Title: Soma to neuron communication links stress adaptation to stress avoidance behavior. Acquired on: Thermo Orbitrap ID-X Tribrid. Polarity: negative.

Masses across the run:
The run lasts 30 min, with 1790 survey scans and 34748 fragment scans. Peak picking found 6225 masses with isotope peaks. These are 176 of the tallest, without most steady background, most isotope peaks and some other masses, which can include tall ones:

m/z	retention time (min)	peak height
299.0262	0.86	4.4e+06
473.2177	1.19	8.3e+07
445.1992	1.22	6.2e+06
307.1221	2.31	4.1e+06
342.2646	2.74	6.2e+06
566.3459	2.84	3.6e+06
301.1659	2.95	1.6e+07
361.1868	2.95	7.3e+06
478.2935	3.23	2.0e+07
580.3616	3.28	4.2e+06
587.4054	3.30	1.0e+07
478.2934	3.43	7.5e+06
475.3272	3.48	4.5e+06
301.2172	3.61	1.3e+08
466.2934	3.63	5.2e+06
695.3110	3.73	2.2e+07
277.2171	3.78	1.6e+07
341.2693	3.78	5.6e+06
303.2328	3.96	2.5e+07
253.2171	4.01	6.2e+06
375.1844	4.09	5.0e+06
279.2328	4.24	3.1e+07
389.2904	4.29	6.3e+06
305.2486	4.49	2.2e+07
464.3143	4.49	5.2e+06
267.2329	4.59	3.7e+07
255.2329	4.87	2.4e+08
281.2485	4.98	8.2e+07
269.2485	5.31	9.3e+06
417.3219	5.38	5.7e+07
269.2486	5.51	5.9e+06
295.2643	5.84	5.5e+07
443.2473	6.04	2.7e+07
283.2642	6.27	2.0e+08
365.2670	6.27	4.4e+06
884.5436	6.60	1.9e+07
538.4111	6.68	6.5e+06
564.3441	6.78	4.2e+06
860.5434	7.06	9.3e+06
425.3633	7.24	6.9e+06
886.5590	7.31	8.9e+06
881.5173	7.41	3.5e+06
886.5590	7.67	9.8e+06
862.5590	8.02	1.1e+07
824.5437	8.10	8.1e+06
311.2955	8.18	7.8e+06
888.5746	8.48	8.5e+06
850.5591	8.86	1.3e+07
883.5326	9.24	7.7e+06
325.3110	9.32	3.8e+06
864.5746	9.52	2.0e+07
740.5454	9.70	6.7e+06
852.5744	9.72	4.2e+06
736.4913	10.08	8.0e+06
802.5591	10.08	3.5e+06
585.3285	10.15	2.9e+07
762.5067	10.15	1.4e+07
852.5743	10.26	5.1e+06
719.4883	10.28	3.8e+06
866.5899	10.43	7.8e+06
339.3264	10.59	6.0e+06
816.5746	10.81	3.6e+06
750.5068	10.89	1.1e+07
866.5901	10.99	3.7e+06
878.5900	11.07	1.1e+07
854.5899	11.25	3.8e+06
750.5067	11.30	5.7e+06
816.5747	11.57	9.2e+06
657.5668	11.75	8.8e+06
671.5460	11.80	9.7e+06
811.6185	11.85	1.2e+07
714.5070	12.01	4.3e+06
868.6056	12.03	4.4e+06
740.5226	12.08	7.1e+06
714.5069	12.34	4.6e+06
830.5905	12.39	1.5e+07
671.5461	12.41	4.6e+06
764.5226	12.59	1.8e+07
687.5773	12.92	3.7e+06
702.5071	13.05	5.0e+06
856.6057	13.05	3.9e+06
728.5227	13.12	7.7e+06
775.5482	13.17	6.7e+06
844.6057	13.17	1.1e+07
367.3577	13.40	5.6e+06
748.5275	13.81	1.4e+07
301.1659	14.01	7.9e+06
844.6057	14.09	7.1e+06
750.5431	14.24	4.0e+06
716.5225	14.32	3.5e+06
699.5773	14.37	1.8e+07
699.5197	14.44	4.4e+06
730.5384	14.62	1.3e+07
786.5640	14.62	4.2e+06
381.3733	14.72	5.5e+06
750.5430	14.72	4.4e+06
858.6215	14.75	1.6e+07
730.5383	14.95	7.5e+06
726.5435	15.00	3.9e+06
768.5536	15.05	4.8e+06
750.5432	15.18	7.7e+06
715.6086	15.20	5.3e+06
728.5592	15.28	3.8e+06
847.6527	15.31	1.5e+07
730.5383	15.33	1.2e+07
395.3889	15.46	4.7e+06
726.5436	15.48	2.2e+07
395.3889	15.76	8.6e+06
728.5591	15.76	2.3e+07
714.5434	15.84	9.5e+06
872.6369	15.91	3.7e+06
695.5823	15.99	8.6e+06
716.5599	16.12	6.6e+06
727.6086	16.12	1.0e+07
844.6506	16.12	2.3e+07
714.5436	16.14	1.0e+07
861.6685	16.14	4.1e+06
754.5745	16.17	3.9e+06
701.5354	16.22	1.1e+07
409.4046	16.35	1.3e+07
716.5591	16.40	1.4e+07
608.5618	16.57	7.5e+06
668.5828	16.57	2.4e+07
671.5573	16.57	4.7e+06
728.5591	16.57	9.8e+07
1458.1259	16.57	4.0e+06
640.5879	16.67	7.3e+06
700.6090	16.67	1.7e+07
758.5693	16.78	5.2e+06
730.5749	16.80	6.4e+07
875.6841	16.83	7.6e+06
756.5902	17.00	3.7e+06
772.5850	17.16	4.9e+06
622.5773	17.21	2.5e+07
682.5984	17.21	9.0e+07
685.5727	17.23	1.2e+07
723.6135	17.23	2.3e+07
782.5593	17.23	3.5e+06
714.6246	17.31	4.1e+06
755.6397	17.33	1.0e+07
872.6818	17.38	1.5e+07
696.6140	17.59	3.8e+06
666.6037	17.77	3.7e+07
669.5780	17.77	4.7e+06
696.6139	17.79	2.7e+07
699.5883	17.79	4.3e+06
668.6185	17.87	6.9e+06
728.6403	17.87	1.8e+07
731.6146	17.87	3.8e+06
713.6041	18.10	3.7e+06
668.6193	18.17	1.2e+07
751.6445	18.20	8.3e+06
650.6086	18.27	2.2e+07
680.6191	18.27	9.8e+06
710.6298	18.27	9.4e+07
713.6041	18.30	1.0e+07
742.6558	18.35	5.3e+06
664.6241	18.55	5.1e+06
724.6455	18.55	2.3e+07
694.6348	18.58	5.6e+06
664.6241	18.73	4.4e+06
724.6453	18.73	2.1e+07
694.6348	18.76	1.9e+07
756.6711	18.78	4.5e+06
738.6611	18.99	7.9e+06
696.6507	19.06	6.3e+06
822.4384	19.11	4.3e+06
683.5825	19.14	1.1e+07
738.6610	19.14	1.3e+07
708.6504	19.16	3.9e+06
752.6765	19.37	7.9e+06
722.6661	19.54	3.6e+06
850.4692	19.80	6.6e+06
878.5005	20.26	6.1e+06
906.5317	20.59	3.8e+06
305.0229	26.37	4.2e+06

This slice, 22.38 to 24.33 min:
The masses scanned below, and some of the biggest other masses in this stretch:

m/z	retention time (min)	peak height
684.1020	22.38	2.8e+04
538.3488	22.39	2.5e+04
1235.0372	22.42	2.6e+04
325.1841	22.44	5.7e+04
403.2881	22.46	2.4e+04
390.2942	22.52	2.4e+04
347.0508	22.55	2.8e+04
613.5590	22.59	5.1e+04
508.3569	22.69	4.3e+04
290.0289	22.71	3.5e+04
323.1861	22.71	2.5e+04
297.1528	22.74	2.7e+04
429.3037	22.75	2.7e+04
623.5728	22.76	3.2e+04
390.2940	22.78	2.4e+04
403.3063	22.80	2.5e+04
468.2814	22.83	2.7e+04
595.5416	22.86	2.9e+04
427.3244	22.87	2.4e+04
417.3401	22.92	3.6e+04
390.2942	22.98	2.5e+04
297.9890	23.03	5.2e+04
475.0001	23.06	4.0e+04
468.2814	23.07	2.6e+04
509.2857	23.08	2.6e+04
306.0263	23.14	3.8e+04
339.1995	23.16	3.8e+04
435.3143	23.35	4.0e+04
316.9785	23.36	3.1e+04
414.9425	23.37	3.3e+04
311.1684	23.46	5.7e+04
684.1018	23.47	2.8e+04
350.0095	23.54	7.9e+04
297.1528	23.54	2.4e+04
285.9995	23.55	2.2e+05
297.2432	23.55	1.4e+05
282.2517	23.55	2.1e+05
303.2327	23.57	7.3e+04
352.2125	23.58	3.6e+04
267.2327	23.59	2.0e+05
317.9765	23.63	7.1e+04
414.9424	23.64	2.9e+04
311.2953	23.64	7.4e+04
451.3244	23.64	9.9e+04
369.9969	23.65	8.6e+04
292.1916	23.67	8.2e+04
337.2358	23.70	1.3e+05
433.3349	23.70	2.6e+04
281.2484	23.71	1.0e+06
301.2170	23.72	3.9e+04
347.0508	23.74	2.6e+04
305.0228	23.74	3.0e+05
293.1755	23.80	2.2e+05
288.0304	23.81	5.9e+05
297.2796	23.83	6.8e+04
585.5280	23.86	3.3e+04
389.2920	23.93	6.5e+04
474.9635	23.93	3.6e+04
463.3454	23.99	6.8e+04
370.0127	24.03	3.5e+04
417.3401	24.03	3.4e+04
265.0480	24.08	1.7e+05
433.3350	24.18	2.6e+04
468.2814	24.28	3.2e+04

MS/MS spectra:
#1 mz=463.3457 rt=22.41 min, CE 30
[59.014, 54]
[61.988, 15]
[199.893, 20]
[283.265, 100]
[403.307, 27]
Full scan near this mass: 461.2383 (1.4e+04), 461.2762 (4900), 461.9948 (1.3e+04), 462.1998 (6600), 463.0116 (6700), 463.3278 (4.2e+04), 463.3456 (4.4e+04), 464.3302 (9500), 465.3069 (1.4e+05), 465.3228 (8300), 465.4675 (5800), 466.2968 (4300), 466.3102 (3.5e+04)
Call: Ranked ion formulas (unconfirmed): C25H51O5S-, score 0.15. The spectrum may be mixed.

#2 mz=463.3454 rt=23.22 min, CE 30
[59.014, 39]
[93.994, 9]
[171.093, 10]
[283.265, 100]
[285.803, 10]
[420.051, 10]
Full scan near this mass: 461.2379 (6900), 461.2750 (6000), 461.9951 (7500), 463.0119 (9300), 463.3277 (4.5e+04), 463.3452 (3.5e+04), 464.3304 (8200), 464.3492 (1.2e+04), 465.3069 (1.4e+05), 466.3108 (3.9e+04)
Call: Ranked ion formulas (unconfirmed): C27H48N2O2P-, score 0.21; C25H51O5S-, score 0.18. The spectrum may be mixed.

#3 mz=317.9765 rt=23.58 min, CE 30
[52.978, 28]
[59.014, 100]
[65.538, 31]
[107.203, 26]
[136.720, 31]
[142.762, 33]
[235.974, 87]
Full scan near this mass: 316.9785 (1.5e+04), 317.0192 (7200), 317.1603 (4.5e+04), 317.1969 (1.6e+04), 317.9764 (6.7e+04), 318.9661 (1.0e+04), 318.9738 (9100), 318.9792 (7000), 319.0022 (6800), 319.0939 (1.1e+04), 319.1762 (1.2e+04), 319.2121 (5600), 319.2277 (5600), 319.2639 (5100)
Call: Likely salt cluster ion: C6H11NO8PNaK-. This scan alone may not settle the call.

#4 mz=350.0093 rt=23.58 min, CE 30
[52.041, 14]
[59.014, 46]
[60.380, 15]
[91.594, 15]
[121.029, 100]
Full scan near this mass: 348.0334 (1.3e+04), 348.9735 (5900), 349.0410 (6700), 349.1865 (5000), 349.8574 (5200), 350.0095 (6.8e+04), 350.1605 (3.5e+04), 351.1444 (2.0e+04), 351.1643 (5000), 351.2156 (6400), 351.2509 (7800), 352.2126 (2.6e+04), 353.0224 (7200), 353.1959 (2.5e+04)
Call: Composition C13H10N3O5P2-; not identified further. This scan alone may not settle the call.
Annotated peaks:
121.029 C7H5O2-
59.014 C2H3O2-

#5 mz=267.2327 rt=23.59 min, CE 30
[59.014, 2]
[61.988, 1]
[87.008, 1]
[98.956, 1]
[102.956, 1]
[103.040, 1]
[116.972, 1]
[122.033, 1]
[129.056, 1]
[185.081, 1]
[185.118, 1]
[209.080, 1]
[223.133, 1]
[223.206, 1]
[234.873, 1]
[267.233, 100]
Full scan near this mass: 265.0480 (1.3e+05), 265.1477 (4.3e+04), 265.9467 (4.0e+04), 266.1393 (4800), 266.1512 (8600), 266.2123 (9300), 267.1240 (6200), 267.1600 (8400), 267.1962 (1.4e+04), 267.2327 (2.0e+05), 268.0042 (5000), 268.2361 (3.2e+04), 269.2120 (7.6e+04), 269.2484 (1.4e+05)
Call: Tentative composition C17H31O2-.

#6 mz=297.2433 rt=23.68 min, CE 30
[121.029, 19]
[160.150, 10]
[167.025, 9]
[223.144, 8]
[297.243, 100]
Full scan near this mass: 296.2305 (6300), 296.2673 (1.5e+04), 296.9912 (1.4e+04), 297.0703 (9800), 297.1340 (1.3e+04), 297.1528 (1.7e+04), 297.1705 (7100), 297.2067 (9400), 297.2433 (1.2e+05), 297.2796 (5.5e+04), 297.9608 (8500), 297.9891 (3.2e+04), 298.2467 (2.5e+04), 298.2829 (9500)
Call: Composition C18H33O3-; not identified further. This scan alone may not settle the call. The spectrum may be mixed.

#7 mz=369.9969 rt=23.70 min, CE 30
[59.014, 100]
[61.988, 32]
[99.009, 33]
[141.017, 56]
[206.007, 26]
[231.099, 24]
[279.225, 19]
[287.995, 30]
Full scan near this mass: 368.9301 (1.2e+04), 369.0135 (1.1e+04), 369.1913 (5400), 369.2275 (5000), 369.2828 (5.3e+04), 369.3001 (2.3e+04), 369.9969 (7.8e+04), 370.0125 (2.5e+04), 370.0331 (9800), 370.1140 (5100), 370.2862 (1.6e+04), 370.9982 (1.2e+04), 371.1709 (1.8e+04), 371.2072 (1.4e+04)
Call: Likely magnesium adduct ion: MgC16H9NO6Cl-. The spectrum may be mixed.

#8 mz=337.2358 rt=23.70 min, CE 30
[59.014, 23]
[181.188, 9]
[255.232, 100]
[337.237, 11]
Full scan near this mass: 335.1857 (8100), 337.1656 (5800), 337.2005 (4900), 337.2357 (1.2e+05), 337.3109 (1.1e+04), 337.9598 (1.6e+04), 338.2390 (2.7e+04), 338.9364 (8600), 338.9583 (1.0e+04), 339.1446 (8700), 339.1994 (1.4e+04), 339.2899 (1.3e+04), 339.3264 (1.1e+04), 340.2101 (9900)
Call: Tentative composition C18H34NaO4-. Another ion of the same compound would help confirm this.
Annotated peaks:
337.237 precursor
255.232 C16H31O2-
59.014 C2H3O2-

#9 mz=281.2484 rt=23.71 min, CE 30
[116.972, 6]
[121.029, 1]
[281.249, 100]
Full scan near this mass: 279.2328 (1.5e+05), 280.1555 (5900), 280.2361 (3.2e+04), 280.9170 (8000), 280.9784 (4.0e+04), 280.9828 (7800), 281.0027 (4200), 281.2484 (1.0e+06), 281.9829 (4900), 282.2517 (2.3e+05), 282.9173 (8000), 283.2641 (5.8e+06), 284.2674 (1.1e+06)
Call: Tentative composition C18H33O2-. This scan alone may not settle the call.

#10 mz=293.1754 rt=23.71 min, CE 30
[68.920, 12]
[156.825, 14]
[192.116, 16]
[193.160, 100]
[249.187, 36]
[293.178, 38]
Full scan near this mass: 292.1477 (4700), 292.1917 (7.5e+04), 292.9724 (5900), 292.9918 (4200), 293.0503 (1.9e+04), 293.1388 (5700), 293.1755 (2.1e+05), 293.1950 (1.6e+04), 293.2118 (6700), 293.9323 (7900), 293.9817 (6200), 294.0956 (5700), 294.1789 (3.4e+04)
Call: Ion C17H25O4-, likely [M-H]- of C17H26O4; structure open.
Annotated peaks:
293.178 precursor
249.187 C16H25O2-
193.160 C13H21O-
192.116 C12H16O2-•

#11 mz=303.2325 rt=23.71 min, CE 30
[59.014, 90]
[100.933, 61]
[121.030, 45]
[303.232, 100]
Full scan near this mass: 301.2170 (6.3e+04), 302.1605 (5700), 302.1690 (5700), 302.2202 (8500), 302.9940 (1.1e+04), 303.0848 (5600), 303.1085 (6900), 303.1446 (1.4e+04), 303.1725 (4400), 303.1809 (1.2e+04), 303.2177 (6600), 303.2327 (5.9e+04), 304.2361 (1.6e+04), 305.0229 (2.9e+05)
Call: Tentative composition C20H31O2-. The spectrum may be mixed.
Annotated peaks:
303.232 precursor
121.030 C7H5O2-
59.014 C2H3O2-

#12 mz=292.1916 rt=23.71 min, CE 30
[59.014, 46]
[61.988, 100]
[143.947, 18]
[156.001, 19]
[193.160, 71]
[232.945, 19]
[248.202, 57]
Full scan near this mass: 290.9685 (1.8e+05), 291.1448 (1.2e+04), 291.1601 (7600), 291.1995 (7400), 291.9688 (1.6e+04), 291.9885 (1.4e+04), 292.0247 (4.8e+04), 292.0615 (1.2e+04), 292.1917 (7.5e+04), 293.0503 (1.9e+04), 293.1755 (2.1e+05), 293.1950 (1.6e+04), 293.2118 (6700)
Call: Tentative composition C17H26NO3-. Another ion of the same compound would help confirm this. The spectrum may be mixed.
Annotated peaks:
248.202 C16H26NO-
193.160 C13H21O-
59.014 C2H3O2-

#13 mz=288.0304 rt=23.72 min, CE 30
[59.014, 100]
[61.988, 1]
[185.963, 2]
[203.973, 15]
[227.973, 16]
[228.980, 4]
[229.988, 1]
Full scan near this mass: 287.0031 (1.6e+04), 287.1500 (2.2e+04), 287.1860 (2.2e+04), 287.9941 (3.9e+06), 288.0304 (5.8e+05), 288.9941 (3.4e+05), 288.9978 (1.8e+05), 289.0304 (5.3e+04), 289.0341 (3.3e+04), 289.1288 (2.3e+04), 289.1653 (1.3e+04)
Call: Ranked ion formulas (unconfirmed): C7H15NO7PS-, score 0.12. The spectrum may be mixed.

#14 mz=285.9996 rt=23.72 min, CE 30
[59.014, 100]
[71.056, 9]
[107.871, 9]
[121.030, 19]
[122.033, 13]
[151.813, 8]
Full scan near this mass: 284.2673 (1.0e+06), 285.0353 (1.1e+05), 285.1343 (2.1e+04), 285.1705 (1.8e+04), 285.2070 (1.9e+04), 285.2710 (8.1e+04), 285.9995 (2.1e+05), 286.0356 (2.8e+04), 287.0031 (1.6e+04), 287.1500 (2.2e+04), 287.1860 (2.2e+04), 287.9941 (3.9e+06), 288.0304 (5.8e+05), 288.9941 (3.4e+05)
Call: Ranked ion formulas (unconfirmed): C7H10Cl2N3O5-, score 0.14; C6H10ClN3O6P-, score 0.10.

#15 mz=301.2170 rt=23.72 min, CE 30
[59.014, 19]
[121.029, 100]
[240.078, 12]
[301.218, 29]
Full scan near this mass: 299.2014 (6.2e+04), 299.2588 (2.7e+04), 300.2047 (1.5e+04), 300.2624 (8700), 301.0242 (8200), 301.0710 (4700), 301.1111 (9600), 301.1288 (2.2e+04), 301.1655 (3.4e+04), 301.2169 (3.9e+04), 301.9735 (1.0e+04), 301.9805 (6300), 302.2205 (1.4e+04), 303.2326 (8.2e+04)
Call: Ion C20H29O2-, likely [M-H]- of C20H30O2; structure open. The spectrum may be mixed.
Annotated peaks:
301.218 precursor
121.029 C7H5O2-
59.014 C2H3O2-

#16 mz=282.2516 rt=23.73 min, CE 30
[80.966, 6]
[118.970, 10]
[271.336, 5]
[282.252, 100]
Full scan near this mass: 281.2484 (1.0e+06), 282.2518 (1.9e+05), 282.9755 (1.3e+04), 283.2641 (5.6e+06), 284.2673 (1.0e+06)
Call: Tentative composition C18H33O2-. What was isolated is the M+1 isotope of that ion.

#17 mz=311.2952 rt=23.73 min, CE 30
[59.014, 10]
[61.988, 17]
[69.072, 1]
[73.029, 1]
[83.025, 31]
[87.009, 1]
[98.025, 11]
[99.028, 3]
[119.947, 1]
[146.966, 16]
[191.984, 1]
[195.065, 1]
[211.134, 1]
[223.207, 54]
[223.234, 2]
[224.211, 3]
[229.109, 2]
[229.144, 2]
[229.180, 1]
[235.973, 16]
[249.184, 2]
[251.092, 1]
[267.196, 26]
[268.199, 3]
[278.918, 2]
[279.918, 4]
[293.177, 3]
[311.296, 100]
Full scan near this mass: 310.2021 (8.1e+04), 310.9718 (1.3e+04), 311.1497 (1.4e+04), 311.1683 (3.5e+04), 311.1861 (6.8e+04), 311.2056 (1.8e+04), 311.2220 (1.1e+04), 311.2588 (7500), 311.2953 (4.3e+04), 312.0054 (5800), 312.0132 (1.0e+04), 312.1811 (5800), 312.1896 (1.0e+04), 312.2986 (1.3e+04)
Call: Composition C20H39O2-; not identified further. This scan alone may not settle the call. The spectrum may be mixed.

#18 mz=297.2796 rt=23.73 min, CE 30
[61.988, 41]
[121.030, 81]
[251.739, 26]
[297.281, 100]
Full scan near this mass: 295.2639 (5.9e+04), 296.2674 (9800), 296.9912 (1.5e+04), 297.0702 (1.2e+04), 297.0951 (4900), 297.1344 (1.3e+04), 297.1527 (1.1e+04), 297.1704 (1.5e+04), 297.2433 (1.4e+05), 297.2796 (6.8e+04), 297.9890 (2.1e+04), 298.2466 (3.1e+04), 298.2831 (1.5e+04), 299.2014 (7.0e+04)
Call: Tentative composition C19H37O2-. The spectrum may be mixed.

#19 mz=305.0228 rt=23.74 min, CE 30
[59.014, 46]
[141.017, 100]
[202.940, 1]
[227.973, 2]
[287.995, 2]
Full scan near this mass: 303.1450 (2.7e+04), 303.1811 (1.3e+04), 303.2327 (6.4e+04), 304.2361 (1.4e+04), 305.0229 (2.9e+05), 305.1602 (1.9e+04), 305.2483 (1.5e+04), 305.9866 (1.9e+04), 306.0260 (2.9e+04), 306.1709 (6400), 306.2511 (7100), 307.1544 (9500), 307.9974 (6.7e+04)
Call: Likely salt cluster ion: C8H12O8Na3-.

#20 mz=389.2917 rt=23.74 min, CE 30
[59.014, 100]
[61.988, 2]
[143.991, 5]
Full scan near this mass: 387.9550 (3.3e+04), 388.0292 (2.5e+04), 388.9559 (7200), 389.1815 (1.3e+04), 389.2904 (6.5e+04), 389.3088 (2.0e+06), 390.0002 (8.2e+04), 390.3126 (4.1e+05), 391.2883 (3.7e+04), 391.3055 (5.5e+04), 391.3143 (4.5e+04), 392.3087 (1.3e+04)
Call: Composition C21H41O6-; not identified further. This scan alone may not settle the call. The spectrum may be mixed.
Annotated peaks:
59.014 C2H3O2-

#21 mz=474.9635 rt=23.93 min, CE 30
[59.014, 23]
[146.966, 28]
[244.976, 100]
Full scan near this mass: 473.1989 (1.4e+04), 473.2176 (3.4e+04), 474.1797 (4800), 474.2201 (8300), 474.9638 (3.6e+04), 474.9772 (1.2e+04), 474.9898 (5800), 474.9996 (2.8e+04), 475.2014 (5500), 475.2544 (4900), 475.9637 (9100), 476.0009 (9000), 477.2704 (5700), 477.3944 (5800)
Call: Likely inorganic or metal-containing ion. The spectrum may be mixed.

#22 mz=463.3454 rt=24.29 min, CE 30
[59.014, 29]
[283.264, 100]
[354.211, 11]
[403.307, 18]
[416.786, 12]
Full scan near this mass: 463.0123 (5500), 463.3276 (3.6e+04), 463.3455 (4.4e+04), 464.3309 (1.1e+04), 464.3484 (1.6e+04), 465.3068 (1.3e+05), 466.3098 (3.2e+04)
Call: Ranked ion formulas (unconfirmed): C25H51O5S-, score 0.13.

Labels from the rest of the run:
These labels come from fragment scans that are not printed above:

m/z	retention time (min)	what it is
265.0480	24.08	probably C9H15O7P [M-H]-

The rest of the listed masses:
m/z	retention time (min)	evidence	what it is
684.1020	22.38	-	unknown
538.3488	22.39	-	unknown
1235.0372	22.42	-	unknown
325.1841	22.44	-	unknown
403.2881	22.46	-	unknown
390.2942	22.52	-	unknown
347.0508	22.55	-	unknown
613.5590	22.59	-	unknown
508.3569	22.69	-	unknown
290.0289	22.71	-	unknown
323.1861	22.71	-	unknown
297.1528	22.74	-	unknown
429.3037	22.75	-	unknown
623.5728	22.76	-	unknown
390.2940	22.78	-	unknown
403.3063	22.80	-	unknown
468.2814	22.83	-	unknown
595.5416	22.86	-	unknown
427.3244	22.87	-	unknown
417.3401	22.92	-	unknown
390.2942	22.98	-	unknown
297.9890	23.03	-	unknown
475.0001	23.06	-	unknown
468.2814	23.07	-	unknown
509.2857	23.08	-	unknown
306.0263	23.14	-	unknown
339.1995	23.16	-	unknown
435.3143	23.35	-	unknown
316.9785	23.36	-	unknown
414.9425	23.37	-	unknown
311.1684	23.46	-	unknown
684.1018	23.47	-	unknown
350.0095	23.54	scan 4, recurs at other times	probably C13H10N3O5P2- (perhaps background, or a peak's tail)
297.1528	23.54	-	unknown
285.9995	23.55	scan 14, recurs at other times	unknown (perhaps background, or a peak's tail)
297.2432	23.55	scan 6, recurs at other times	probably C18H33O3- (the spectrum may be mixed) (perhaps background, or a peak's tail)
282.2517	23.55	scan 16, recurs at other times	perhaps an isotope peak of C18H33O2- (perhaps background, or a peak's tail)
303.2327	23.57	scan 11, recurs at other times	tentatively C20H31O2- (the spectrum may be mixed) (perhaps background, or a peak's tail)
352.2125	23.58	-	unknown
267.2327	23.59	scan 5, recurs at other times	tentatively C17H31O2- (perhaps background, or a peak's tail)
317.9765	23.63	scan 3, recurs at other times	probably a salt cluster ion (perhaps background, or a peak's tail)
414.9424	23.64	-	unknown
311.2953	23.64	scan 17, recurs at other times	probably C20H39O2- (the spectrum may be mixed) (perhaps background, or a peak's tail)
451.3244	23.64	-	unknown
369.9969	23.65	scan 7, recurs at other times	probably a magnesium adduct ion (perhaps background, or a peak's tail)
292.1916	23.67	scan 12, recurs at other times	tentatively C17H26NO3- (the spectrum may be mixed) (perhaps background, or a peak's tail)
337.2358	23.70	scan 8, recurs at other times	tentatively C18H34NaO4- (perhaps background, or a peak's tail)
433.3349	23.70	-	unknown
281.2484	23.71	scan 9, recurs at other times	tentatively C18H33O2- (perhaps background, or a peak's tail)
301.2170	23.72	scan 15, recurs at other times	probably C20H30O2 [M-H]- (the spectrum may be mixed) (perhaps background, or a peak's tail)
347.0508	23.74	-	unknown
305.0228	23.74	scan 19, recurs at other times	probably a salt cluster ion (perhaps background, or a peak's tail)
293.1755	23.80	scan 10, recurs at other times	probably C17H26O4 [M-H]- (perhaps background, or a peak's tail)
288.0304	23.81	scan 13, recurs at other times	unknown (perhaps background, or a peak's tail)
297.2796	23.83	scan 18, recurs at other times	tentatively C19H37O2- (the spectrum may be mixed) (perhaps background, or a peak's tail)
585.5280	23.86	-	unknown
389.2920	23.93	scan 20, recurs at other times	probably C21H41O6- (the spectrum may be mixed) (perhaps background, or a peak's tail)
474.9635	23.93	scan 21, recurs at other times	probably an inorganic or metal-containing ion (perhaps background, or a peak's tail)
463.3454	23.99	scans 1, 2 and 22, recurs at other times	unknown (perhaps background, or a peak's tail)
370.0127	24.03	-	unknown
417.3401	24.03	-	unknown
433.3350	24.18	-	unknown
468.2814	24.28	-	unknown